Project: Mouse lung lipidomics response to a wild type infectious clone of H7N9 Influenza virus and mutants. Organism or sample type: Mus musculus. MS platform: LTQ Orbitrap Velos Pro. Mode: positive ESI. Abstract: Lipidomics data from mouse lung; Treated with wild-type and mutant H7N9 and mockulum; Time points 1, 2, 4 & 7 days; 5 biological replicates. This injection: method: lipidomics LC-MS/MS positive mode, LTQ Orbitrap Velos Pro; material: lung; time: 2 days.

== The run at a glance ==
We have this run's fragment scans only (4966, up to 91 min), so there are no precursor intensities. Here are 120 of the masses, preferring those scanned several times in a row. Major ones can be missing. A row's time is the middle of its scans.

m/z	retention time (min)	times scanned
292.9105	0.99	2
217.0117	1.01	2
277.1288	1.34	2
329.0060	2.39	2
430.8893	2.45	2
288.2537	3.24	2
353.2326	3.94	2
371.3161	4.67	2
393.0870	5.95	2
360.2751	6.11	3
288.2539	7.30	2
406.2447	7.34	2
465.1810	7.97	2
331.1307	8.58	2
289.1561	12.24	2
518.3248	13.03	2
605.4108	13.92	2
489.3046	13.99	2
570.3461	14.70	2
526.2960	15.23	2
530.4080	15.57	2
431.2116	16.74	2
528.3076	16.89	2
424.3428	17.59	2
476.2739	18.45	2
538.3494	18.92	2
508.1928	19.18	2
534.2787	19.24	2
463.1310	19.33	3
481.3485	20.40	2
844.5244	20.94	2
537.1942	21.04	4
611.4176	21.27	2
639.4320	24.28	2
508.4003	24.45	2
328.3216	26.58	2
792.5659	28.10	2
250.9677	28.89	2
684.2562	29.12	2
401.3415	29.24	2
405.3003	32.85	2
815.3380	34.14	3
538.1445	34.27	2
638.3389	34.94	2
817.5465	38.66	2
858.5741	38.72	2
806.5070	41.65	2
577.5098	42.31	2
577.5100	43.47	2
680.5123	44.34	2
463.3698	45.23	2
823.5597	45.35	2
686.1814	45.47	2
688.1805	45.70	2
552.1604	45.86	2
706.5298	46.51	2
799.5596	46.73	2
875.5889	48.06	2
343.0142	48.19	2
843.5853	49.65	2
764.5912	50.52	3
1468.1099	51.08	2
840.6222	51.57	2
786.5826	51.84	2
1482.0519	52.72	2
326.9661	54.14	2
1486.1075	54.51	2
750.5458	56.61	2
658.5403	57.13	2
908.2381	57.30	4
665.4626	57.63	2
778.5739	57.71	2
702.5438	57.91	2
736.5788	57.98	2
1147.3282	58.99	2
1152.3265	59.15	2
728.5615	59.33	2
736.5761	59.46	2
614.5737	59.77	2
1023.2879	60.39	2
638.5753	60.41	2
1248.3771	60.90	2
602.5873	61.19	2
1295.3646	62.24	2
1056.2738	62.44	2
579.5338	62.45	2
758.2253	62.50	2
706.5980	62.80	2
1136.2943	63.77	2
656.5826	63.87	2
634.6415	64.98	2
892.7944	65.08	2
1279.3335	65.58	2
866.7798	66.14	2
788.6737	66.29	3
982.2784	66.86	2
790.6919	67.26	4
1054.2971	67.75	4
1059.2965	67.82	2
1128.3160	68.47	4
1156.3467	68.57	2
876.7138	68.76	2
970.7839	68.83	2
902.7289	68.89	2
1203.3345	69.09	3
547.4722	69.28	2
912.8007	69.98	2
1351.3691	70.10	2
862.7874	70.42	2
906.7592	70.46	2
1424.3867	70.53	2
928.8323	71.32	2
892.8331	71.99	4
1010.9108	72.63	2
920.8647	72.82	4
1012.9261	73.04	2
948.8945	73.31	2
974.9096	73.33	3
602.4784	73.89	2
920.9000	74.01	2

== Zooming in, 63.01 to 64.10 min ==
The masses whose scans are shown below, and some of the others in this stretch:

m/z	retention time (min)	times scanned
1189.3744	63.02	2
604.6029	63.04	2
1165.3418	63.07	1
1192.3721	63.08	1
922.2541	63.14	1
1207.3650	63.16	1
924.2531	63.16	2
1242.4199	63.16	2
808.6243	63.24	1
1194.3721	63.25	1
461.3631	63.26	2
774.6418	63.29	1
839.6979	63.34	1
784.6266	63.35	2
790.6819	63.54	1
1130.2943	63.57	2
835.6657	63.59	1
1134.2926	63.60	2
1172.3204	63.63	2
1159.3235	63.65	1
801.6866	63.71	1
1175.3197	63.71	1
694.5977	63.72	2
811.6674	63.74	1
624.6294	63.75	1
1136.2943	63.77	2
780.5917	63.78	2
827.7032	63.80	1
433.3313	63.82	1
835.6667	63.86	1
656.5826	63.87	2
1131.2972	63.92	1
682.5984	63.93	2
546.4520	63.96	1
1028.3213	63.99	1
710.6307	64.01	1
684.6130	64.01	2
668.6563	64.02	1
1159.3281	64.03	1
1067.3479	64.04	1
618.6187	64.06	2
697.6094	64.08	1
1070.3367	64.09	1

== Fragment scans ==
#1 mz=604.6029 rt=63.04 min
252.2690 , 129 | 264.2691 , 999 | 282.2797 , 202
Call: Fragments are those of a ceramide. Mass fits Cer 18:1;O2/22:0, C40H79NO3, as [M+H-H2O]+.

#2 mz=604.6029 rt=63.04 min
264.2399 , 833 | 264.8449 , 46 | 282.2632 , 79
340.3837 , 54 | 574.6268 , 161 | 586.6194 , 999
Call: Ion formula C40H78NO2+; adduct and structure open. A better scan would help confirm this. Much of the strong signal is not assigned to this ion.

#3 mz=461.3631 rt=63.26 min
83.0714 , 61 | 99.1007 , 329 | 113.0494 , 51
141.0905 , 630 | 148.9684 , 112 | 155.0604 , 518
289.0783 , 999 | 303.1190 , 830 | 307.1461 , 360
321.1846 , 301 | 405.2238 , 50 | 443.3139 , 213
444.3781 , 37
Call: Ion formula C29H49O4+; adduct and structure open. A better scan would help confirm this. Much of the strong signal is not assigned to this ion.

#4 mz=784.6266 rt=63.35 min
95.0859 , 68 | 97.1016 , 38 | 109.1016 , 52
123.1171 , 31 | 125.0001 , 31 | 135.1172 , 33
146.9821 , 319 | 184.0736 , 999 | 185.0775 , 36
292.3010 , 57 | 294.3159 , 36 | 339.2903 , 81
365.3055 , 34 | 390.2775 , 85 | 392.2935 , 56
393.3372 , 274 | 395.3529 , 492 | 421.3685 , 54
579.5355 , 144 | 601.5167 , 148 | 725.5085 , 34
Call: Ion formula C45H87NO7P+; adduct and structure open. Likely class: Glycerophospholipids.

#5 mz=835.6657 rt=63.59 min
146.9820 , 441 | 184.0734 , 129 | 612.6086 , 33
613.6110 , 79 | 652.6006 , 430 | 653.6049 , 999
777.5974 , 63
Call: [M+Na]+ of SM 42:2;O2, C47H93N2O6P.

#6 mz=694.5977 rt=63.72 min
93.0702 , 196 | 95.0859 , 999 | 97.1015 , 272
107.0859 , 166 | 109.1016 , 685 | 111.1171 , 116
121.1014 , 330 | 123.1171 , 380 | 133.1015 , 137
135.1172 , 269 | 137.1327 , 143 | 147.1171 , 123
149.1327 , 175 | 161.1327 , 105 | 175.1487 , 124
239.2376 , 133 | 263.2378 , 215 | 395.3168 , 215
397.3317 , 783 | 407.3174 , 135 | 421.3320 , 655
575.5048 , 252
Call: Ion formula probably C42H80NO6+.

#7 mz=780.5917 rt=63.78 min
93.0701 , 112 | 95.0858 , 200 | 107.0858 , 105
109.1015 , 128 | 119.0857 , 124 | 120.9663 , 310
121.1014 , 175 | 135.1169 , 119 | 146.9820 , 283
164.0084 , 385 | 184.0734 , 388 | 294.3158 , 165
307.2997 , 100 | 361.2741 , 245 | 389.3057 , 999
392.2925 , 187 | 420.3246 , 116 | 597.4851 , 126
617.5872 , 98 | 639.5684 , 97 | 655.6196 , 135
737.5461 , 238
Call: Ion formula C45H83NO7P+; adduct and structure open.

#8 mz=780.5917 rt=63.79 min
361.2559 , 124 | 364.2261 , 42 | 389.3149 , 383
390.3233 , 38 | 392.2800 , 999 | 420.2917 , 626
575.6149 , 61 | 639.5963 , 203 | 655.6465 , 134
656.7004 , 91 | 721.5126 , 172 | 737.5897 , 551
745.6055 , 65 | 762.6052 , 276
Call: Ion formula C45H83NO7P+; adduct and structure open. Likely class: Glycerophospholipids. A better scan would help confirm this.

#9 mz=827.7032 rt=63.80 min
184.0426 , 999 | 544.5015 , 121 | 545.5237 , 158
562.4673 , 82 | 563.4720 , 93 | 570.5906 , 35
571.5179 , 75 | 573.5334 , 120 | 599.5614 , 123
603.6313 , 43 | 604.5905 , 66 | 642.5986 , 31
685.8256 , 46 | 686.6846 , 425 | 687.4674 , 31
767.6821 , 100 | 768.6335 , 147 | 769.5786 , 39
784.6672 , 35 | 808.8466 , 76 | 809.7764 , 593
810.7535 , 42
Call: Precursor loses C3H9N to 768.6335, C2H8NO4P to 686.6846.

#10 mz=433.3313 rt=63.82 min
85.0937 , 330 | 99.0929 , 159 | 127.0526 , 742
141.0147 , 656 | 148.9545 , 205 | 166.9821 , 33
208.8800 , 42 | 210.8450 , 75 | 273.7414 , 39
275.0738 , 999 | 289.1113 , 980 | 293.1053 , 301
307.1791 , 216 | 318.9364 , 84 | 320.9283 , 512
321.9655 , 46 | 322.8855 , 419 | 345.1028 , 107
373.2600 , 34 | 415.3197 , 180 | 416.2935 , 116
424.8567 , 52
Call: Ion formula probably C27H45O4+. Much of the strong signal is not assigned to this ion.

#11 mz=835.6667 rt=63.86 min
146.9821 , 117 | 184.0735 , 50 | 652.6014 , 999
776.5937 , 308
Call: [M+Na]+ of SM 42:2;O2, C47H93N2O6P.

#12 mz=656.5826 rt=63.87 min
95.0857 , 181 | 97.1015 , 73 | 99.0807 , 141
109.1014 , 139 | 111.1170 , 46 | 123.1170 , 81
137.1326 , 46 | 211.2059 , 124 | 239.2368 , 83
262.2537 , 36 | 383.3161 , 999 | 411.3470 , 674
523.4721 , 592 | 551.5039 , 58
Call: Lipid: TG 36:0 (C39H74O6, [M+NH4]+). Only the total of carbons and double bonds is known.

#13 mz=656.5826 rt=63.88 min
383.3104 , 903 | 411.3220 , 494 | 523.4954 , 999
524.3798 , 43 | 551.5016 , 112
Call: Ion formula probably C39H78NO6+. Much of the strong signal is not assigned to this ion.

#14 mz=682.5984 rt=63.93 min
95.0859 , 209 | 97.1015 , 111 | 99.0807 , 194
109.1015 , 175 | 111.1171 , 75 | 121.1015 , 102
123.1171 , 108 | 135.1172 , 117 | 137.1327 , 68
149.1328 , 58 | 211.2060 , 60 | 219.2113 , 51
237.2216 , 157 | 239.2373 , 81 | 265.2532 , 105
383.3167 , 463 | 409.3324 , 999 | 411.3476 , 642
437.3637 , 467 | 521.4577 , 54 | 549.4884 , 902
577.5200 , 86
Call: [M+NH4]+ of TG 38:1, C41H76O6 (rule-based lipid annotation). Only the total of carbons and double bonds is known.

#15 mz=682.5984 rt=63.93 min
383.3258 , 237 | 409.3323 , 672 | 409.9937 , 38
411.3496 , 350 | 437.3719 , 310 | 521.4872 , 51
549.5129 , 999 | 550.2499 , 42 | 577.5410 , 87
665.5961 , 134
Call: Ion formula C41H80NO6+; adduct and structure open. Likely class: Glycerolipids. A better scan would help confirm this.

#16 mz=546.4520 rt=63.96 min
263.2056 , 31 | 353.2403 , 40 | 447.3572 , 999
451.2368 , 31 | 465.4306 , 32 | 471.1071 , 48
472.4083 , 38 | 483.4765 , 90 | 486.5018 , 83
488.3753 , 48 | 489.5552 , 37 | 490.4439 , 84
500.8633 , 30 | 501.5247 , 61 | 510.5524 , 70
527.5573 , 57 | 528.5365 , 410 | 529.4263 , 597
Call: Ion formula probably C34H60NO4+.

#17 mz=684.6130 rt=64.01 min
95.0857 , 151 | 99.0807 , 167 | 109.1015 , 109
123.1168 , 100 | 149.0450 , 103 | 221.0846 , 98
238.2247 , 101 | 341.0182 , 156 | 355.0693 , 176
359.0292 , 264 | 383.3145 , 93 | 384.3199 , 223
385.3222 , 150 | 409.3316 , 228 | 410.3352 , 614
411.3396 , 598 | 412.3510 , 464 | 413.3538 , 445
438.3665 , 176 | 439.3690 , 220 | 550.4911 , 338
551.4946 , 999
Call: Ion formula probably C41H82NO6+.

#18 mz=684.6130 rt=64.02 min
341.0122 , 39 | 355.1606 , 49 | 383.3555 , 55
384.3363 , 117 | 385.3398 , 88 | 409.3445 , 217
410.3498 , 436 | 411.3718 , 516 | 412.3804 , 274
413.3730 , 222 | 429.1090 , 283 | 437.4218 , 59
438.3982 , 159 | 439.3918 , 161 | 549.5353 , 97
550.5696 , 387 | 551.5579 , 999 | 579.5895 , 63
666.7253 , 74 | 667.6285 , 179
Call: Ion formula probably C41H82NO6+.

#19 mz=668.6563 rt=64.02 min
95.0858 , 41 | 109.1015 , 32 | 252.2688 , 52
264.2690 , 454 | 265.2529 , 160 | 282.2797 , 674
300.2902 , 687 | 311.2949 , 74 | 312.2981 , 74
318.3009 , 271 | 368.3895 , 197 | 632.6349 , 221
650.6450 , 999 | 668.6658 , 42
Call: Tentatively the lipid Cer 42:0;O3 (C42H85NO4, [M+H]+).

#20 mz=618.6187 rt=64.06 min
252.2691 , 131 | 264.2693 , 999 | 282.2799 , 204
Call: Level 3: Cer 18:1;O2/23:0 | C41H81NO3 | [M+H-H2O]+. Double-bond positions are not determined.

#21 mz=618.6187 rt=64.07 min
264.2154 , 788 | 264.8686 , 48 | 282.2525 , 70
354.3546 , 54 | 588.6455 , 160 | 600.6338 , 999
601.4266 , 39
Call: Reads as inorganic or metal-containing ion.

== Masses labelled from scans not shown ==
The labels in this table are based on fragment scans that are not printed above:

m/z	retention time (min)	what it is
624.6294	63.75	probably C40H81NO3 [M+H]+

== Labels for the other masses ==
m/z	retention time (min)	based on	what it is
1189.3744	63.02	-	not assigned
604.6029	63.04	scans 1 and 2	Cer 18:1;O2/22:0, C40H79NO3 [M+H-H2O]+
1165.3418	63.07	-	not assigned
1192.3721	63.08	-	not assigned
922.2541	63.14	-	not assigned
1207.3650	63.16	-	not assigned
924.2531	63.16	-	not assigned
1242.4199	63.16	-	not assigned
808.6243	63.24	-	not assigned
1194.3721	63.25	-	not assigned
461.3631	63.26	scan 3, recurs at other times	probably C29H49O4+ (the spectrum may be mixed) (perhaps background, or a peak's tail)
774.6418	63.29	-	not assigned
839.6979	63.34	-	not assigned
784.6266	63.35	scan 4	C45H87NO7P+
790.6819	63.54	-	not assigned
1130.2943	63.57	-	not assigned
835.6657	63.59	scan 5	SM 42:2;O2, C47H93N2O6P [M+Na]+
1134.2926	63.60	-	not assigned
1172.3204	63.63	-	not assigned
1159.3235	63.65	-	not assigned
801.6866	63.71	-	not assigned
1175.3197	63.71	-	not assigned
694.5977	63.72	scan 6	tentatively C42H80NO6+
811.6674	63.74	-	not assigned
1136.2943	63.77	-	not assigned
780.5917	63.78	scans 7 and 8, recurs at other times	C45H83NO7P+ (perhaps background, or a peak's tail)
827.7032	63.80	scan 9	not assigned
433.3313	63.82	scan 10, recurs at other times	tentatively C27H45O4+ (the spectrum may be mixed) (perhaps background, or a peak's tail)
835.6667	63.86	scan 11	SM 42:2;O2, C47H93N2O6P [M+Na]+
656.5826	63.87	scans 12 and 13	TG 36:0, C39H74O6 [M+NH4]+
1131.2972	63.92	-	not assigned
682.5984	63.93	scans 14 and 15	TG 38:1, C41H76O6 [M+NH4]+
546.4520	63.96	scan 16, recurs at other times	tentatively C34H60NO4+ (perhaps background, or a peak's tail)
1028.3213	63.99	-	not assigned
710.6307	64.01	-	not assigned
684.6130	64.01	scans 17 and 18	tentatively C41H82NO6+
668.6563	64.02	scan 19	tentatively Cer 42:0;O3, C42H85NO4 [M+H]+
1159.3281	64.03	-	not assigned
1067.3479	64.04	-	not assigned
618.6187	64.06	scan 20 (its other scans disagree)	Cer 18:1;O2/23:0, C41H81NO3 [M+H-H2O]+
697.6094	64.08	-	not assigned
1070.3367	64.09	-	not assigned